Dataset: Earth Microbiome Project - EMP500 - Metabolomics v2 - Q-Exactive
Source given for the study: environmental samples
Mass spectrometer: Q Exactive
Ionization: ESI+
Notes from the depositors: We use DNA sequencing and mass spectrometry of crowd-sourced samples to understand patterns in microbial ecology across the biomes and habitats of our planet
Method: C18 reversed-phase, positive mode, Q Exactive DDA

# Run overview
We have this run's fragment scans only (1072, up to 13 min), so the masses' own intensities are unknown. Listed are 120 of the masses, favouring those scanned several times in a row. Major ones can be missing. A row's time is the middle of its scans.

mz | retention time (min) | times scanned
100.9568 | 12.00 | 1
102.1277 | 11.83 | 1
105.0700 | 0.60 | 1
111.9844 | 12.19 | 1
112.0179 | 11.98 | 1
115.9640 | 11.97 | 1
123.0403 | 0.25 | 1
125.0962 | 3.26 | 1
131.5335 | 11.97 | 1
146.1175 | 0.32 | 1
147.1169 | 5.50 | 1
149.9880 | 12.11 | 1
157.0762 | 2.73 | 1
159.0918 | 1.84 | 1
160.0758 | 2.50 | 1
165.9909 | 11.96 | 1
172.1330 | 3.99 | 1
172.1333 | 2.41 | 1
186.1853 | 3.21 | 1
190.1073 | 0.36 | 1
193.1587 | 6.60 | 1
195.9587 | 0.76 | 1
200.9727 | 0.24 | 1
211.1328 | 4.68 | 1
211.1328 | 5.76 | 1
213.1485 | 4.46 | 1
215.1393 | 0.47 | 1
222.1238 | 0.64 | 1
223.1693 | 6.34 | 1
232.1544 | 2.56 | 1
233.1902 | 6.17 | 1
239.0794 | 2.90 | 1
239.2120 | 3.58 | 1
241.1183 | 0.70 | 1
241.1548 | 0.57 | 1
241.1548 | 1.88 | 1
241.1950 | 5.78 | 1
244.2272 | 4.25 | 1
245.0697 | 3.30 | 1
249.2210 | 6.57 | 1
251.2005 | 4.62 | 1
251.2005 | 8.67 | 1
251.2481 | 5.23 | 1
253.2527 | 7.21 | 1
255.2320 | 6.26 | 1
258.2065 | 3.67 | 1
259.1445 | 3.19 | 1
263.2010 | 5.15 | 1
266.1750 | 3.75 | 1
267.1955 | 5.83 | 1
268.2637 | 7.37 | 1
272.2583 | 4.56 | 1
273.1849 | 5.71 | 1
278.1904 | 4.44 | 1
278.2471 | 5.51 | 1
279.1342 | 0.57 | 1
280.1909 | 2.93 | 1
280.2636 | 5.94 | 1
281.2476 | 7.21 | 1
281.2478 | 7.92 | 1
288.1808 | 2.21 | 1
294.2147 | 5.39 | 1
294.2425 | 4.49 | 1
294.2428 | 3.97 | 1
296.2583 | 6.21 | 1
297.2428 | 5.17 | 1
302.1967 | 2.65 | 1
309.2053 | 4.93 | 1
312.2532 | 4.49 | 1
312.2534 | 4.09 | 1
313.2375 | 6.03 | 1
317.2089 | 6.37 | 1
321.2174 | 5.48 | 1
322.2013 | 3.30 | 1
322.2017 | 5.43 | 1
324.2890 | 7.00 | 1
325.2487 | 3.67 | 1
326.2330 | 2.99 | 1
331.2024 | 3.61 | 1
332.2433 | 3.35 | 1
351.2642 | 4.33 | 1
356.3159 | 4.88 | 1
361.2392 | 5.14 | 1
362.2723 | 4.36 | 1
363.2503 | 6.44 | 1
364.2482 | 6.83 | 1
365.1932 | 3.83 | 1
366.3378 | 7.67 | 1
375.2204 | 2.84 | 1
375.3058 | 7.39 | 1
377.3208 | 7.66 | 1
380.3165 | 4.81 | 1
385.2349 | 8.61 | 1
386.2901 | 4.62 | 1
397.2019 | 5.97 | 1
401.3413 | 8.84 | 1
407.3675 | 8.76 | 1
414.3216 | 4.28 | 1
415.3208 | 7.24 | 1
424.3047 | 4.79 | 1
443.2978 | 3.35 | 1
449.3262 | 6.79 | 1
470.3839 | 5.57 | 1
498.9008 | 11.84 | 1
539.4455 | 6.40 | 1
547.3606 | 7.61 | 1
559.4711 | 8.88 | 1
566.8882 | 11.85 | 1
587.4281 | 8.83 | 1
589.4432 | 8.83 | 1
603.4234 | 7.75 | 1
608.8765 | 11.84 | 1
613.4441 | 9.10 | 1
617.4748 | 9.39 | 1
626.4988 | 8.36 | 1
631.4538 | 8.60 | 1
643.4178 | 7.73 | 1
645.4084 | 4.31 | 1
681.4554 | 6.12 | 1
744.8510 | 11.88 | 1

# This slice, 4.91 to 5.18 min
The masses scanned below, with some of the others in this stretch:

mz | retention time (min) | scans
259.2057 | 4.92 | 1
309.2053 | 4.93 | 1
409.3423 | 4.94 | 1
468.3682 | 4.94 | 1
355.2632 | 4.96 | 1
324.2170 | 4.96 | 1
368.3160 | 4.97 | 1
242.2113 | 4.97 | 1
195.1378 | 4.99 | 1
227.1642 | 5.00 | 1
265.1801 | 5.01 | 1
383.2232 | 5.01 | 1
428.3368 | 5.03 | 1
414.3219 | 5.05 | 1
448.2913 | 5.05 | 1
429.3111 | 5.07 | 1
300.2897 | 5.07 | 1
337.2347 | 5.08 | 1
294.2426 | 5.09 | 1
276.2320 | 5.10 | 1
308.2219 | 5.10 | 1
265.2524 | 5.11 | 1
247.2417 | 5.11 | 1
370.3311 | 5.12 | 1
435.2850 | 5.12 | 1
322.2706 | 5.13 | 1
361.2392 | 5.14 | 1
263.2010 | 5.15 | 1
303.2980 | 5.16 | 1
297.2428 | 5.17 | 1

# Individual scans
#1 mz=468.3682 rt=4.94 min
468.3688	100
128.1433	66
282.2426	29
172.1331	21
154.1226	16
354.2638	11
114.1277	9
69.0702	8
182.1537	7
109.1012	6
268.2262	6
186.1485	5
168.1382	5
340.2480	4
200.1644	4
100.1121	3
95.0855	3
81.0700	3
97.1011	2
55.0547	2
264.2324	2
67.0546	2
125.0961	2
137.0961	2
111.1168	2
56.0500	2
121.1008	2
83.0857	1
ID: Best ion formula, uncertain: C27H50NO5+.
Peaks: m/z 69.0702 C5H9+; m/z 95.0855 C7H11+; m/z 100.1121 C6H14N+; m/z 109.1012 C8H13+; m/z 114.1277 C7H16N+; m/z 128.1433 C8H18N+; m/z 154.1226 C9H16NO+; m/z 168.1382 C10H18NO+; m/z 172.1331 C9H18NO2+; m/z 182.1537 C11H20NO+; m/z 186.1485 C10H20NO2+; m/z 200.1644 C11H22NO2+; m/z 268.2262 C16H30NO2+; m/z 282.2426 C17H32NO2+; m/z 340.2480 C19H34NO4+; m/z 354.2638 C20H36NO4+; m/z 468.3688 C27H50NO5+ precursor

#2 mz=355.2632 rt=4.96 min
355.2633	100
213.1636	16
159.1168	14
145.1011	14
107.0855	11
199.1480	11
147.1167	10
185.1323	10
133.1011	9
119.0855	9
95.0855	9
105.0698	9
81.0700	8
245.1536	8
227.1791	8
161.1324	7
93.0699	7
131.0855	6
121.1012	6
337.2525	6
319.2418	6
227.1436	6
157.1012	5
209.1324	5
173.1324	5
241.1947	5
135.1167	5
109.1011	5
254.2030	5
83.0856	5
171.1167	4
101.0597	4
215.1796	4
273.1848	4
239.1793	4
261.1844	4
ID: The ion is C24H35O2+. Likely class: Steroids and steroid derivatives.
Peaks: m/z 81.0700 C6H9+; m/z 83.0856 C6H11+; m/z 93.0699 C7H9+; m/z 95.0855 C7H11+; m/z 101.0597 C5H9O2+; m/z 105.0698 C8H9+; m/z 107.0855 C8H11+; m/z 109.1011 C8H13+; m/z 119.0855 C9H11+; m/z 131.0855 C10H11+; m/z 133.1011 C10H13+; m/z 135.1167 C10H15+; m/z 145.1011 C11H13+; m/z 147.1167 C11H15+; m/z 157.1012 C12H13+; m/z 159.1168 C12H15+; m/z 161.1324 C12H17+; m/z 171.1167 C13H15+; m/z 173.1324 C13H17+; m/z 185.1323 C14H17+; m/z 199.1480 C15H19+; m/z 209.1324 C16H17+; m/z 213.1636 C16H21+; m/z 215.1796 C16H23+; m/z 227.1436 C16H19O+; m/z 227.1791 C17H23+; m/z 239.1793 C18H23+; m/z 241.1947 C18H25+; m/z 245.1536 C16H21O2+; m/z 254.2030 C19H26+•; m/z 261.1844 C17H25O2+ (loss of C7H10); m/z 273.1848 C18H25O2+ (loss of C6H10); m/z 319.2418 C24H31+ (loss of 2 H2O); m/z 337.2525 C24H33O+ (loss of H2O); m/z 355.2633 C24H35O2+ precursor

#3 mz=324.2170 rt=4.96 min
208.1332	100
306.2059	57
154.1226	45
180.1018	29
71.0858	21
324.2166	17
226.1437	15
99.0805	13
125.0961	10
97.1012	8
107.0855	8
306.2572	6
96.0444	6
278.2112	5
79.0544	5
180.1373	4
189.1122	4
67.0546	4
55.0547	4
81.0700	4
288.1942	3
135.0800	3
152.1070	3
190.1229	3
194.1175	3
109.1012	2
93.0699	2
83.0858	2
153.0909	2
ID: C18H30NO4+; most likely C18H29NO4 as [M+H]+. No structure assigned.
Peaks: m/z 67.0546 C5H7+; m/z 71.0858 C5H11+; m/z 79.0544 C6H7+; m/z 96.0444 C5H6NO+; m/z 97.1012 C7H13+; m/z 99.0805 C6H11O+; m/z 107.0855 C8H11+; m/z 125.0961 C8H13O+; m/z 154.1226 C9H16NO+; m/z 180.1018 C10H14NO2+; m/z 189.1122 C9H17O4+; m/z 208.1332 C12H18NO2+; m/z 226.1437 C12H20NO3+ (loss of C6H10O); m/z 278.2112 C17H28NO2+ (loss of CH2O2); m/z 306.2059 C18H28NO3+ (loss of H2O); m/z 324.2166 C18H30NO4+ precursor

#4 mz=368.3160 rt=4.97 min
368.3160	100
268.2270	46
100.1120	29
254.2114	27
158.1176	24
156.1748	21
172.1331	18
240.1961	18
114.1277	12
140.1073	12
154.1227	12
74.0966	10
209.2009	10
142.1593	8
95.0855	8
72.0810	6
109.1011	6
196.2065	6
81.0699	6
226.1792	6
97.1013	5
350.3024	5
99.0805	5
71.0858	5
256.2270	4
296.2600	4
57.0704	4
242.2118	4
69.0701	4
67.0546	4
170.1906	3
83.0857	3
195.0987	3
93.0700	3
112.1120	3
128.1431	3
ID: The ion is C22H42NO3+.
Peaks: m/z 57.0704 C4H9+; m/z 67.0546 C5H7+; m/z 69.0701 C5H9+; m/z 71.0858 C5H11+; m/z 72.0810 C4H10N+; m/z 74.0966 C4H12N+; m/z 81.0699 C6H9+; m/z 83.0857 C6H11+; m/z 93.0700 C7H9+; m/z 95.0855 C7H11+; m/z 97.1013 C7H13+; m/z 99.0805 C6H11O+; m/z 100.1120 C6H14N+; m/z 109.1011 C8H13+; m/z 112.1120 C7H14N+; m/z 114.1277 C7H16N+; m/z 128.1431 C8H18N+; m/z 140.1073 C8H14NO+; m/z 142.1593 C9H20N+; m/z 154.1227 C9H16NO+; m/z 156.1748 C10H22N+; m/z 158.1176 C8H16NO2+; m/z 170.1906 C11H24N+; m/z 172.1331 C9H18NO2+; m/z 196.2065 C13H26N+; m/z 226.1792 C13H24NO2+; m/z 240.1961 C14H26NO2+; m/z 242.2118 C14H28NO2+; m/z 254.2114 C15H28NO2+; m/z 256.2270 C15H30NO2+; m/z 268.2270 C16H30NO2+; m/z 368.3160 C22H42NO3+ precursor

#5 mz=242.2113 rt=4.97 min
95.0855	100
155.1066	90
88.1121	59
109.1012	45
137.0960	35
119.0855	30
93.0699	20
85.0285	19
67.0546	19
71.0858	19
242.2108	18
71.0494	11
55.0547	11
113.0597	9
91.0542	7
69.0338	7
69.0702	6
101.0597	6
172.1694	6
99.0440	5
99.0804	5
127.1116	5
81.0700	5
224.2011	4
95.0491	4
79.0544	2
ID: The ion is C14H28NO2+.
Peaks: m/z 55.0547 C4H7+; m/z 67.0546 C5H7+; m/z 69.0338 C4H5O+; m/z 69.0702 C5H9+; m/z 71.0494 C4H7O+; m/z 71.0858 C5H11+; m/z 81.0700 C6H9+; m/z 85.0285 C4H5O2+; m/z 88.1121 C5H14N+; m/z 91.0542 C7H7+; m/z 93.0699 C7H9+; m/z 95.0855 C7H11+; m/z 99.0440 C5H7O2+; m/z 99.0804 C6H11O+; m/z 101.0597 C5H9O2+; m/z 109.1012 C8H13+; m/z 113.0597 C6H9O2+; m/z 119.0855 C9H11+; m/z 127.1116 C8H15O+; m/z 155.1066 C9H15O2+ (loss of C5H13N); m/z 172.1694 C10H22NO+ (loss of C4H6O); m/z 224.2011 C14H26NO+ (loss of H2O); m/z 242.2108 C14H28NO2+ precursor

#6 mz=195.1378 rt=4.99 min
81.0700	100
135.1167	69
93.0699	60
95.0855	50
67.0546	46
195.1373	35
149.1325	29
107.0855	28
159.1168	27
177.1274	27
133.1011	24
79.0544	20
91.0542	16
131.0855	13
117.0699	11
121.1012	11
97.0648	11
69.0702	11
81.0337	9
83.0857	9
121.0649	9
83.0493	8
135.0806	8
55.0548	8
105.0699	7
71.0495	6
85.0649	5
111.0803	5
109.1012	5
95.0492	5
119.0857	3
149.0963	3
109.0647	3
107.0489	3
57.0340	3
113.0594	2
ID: The ion is C12H19O2+.
Peaks: m/z 55.0548 C4H7+; m/z 67.0546 C5H7+; m/z 69.0702 C5H9+; m/z 71.0495 C4H7O+; m/z 79.0544 C6H7+; m/z 81.0337 C5H5O+; m/z 81.0700 C6H9+; m/z 83.0493 C5H7O+; m/z 83.0857 C6H11+; m/z 85.0649 C5H9O+; m/z 91.0542 C7H7+; m/z 93.0699 C7H9+; m/z 95.0492 C6H7O+; m/z 95.0855 C7H11+; m/z 97.0648 C6H9O+ (loss of C6H10O); m/z 105.0699 C8H9+ (loss of C4H10O2); m/z 107.0855 C8H11+ (loss of C4H8O2); m/z 109.1012 C8H13+ (loss of C4H6O2); m/z 111.0803 C7H11O+ (loss of C5H8O); m/z 117.0699 C9H9+; m/z 121.0649 C8H9O+ (loss of C4H10O); m/z 131.0855 C10H11+; m/z 133.1011 C10H13+ (loss of C2H6O2); m/z 135.0806 C9H11O+ (loss of C3H8O); m/z 135.1167 C10H15+ (loss of C2H4O2); m/z 149.1325 C11H17+ (loss of CH2O2); m/z 159.1168 C12H15+ (loss of 2 H2O); m/z 177.1274 C12H17O+ (loss of H2O); m/z 195.1373 C12H19O2+ precursor

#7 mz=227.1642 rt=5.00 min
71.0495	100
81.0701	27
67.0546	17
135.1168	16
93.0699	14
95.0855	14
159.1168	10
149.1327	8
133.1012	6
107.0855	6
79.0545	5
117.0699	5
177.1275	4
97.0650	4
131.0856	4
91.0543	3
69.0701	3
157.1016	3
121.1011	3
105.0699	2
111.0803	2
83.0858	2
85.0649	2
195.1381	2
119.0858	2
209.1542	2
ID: The ion is C13H23O3+. Likely class: Fatty Acyls.
Peaks: m/z 67.0546 C5H7+; m/z 71.0495 C4H7O+; m/z 79.0545 C6H7+; m/z 81.0701 C6H9+; m/z 93.0699 C7H9+; m/z 95.0855 C7H11+; m/z 107.0855 C8H11+; m/z 117.0699 C9H9+; m/z 133.1012 C10H13+; m/z 135.1168 C10H15+ (loss of C3H8O3); m/z 149.1327 C11H17+ (loss of C2H6O3); m/z 159.1168 C12H15+; m/z 177.1275 C12H17O+

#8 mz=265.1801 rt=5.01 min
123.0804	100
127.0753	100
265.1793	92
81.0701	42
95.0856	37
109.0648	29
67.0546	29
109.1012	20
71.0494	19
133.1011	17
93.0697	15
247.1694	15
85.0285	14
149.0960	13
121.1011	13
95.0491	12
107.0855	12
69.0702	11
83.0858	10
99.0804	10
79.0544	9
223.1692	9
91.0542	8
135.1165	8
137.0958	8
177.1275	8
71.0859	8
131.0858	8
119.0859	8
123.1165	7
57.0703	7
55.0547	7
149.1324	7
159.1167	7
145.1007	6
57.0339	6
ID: The ion is C16H25O3+.
Peaks: m/z 55.0547 C4H7+; m/z 57.0339 C3H5O+; m/z 57.0703 C4H9+; m/z 67.0546 C5H7+; m/z 69.0702 C5H9+; m/z 71.0494 C4H7O+; m/z 71.0859 C5H11+; m/z 79.0544 C6H7+; m/z 81.0701 C6H9+; m/z 83.0858 C6H11+; m/z 85.0285 C4H5O2+; m/z 91.0542 C7H7+; m/z 93.0697 C7H9+; m/z 95.0491 C6H7O+; m/z 95.0856 C7H11+; m/z 99.0804 C6H11O+; m/z 107.0855 C8H11+; m/z 109.0648 C7H9O+; m/z 109.1012 C8H13+; m/z 119.0859 C9H11+; m/z 123.0804 C8H11O+; m/z 123.1165 C9H15+; m/z 127.0753 C7H11O2+; m/z 131.0858 C10H11+; m/z 133.1011 C10H13+; m/z 135.1165 C10H15+; m/z 137.0958 C9H13O+; m/z 145.1007 C11H13+; m/z 149.0960 C10H13O+; m/z 149.1324 C11H17+; m/z 159.1167 C12H15+; m/z 177.1275 C12H17O+ (loss of C4H8O2); m/z 223.1692 C14H23O2+ (loss of C2H2O); m/z 247.1694 C16H23O2+ (loss of H2O); m/z 265.1793 C16H25O3+ precursor

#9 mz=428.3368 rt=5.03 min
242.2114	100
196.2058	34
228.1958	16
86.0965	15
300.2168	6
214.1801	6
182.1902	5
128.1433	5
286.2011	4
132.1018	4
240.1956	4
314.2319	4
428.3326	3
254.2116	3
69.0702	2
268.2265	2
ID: Precursor ion composition C24H46NO5+; no structure assigned.
Peaks: m/z 86.0965 C5H12N+; m/z 128.1433 C8H18N+; m/z 132.1018 C6H14NO2+; m/z 182.1902 C12H24N+; m/z 196.2058 C13H26N+; m/z 214.1801 C12H24NO2+; m/z 228.1958 C13H26NO2+; m/z 242.2114 C14H28NO2+; m/z 286.2011 C15H28NO4+; m/z 300.2168 C16H30NO4+; m/z 428.3326 C24H46NO5+ precursor

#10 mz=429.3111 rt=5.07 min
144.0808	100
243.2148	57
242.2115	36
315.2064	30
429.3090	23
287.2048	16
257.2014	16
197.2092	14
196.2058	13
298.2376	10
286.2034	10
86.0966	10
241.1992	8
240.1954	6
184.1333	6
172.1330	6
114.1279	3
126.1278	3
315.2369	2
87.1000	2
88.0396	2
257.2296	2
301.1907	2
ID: Best ion formula, uncertain: C26H41N2O3+.
Peaks: m/z 86.0966 C5H12N+; m/z 144.0808 C10H10N+; m/z 172.1330 C9H18NO2+; m/z 184.1333 C10H18NO2+; m/z 196.2058 C13H26N+; m/z 240.1954 C14H26NO2+; m/z 242.2115 C14H28NO2+; m/z 257.2014 C17H25N2+; m/z 286.2034 C18H26N2O+•; m/z 298.2376 C17H32NO3+; m/z 315.2064 C19H27N2O2+; m/z 429.3090 C26H41N2O3+ precursor

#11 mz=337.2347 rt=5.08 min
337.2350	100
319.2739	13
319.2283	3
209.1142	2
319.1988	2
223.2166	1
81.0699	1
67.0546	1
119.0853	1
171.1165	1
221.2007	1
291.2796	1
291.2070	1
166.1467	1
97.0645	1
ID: Best ion formula, uncertain: C18H34NaO4+. A better scan would help confirm this.

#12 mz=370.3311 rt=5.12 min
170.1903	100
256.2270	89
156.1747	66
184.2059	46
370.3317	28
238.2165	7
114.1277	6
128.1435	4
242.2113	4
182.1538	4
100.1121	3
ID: Best ion formula, uncertain: C22H44NO3+.
Peaks: m/z 114.1277 C7H16N+; m/z 128.1435 C8H18N+; m/z 156.1747 C10H22N+; m/z 170.1903 C11H24N+; m/z 184.2059 C12H26N+; m/z 238.2165 C15H28NO+; m/z 256.2270 C15H30NO2+; m/z 370.3317 C22H44NO3+ precursor

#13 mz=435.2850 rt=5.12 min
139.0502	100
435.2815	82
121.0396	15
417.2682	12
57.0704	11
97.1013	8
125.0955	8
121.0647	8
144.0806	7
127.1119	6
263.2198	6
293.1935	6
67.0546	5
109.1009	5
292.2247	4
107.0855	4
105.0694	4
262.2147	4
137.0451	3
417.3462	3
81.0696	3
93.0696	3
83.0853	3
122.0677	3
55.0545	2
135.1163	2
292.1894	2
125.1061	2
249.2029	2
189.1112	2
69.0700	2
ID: Fragments with one fitting formula: 144.0806 C10H10N+, 139.0502 C6H7N2O2+, 127.1119 C8H15O+, 121.0647 C8H9O+, 97.1013 C7H13+, 67.0546 C5H7+. Candidate ion formulas, none certain: C24H39N2O5+, score 0.31.

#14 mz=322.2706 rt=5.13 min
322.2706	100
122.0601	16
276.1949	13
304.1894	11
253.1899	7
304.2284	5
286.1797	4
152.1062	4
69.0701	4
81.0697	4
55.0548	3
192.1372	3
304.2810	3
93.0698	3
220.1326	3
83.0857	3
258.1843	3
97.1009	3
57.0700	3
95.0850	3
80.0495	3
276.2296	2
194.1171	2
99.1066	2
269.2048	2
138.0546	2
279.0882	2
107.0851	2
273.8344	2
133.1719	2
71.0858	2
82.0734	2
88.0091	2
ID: Best ion formula, uncertain: C18H37NNaO2+. Another ion of the same compound would help confirm this.

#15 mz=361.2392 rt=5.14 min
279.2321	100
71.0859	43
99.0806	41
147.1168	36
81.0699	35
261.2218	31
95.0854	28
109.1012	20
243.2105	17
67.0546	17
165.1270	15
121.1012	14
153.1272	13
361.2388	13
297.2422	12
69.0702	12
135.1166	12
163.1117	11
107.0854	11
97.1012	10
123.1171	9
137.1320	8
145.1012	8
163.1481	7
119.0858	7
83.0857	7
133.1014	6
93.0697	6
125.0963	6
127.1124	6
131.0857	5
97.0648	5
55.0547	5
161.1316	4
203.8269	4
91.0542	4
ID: Best ion formula, uncertain: C22H33O4+.
Peaks: m/z 55.0547 C4H7+; m/z 67.0546 C5H7+; m/z 69.0702 C5H9+; m/z 71.0859 C5H11+; m/z 81.0699 C6H9+; m/z 83.0857 C6H11+; m/z 91.0542 C7H7+; m/z 93.0697 C7H9+; m/z 95.0854 C7H11+; m/z 97.0648 C6H9O+; m/z 97.1012 C7H13+; m/z 99.0806 C6H11O+; m/z 107.0854 C8H11+; m/z 109.1012 C8H13+; m/z 119.0858 C9H11+; m/z 123.1171 C9H15+; m/z 125.0963 C8H13O+; m/z 127.1124 C8H15O+; m/z 131.0857 C10H11+; m/z 133.1014 C10H13+; m/z 135.1166 C10H15+; m/z 137.1320 C10H17+; m/z 145.1012 C11H13+; m/z 147.1168 C11H15+; m/z 153.1272 C10H17O+; m/z 161.1316 C12H17+; m/z 163.1117 C11H15O+; m/z 163.1481 C12H19+; m/z 165.1270 C11H17O+; m/z 243.2105 C18H27+; m/z 261.2218 C18H29O+; m/z 279.2321 C18H31O2+ (loss of C4H2O2); m/z 361.2388 C22H33O4+ precursor

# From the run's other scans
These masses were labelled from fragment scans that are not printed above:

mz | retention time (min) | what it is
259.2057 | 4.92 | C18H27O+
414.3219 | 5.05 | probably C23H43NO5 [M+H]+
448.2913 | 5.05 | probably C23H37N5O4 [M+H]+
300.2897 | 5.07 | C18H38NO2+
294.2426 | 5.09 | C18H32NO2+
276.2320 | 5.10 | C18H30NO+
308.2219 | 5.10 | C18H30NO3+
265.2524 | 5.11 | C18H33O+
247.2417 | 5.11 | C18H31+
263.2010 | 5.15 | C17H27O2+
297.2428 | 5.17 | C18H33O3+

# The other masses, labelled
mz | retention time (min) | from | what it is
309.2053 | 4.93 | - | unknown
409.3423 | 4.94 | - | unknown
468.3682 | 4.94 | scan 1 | tentatively C27H50NO5+
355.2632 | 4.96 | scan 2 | C24H35O2+
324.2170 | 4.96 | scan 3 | probably C18H29NO4 [M+H]+
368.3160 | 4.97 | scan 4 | C22H42NO3+
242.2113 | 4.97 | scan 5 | C14H28NO2+
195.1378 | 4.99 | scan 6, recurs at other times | C12H19O2+ (perhaps background, or a peak's tail)
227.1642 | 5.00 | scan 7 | C13H23O3+
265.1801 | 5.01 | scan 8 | C16H25O3+
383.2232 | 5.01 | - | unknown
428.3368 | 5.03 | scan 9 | C24H46NO5+
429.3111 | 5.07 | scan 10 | tentatively C26H41N2O3+
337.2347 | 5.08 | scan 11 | tentatively C18H34NaO4+
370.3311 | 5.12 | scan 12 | tentatively C22H44NO3+
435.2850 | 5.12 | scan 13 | unknown
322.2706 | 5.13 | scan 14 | tentatively C18H37NNaO2+
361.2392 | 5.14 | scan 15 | tentatively C22H33O4+
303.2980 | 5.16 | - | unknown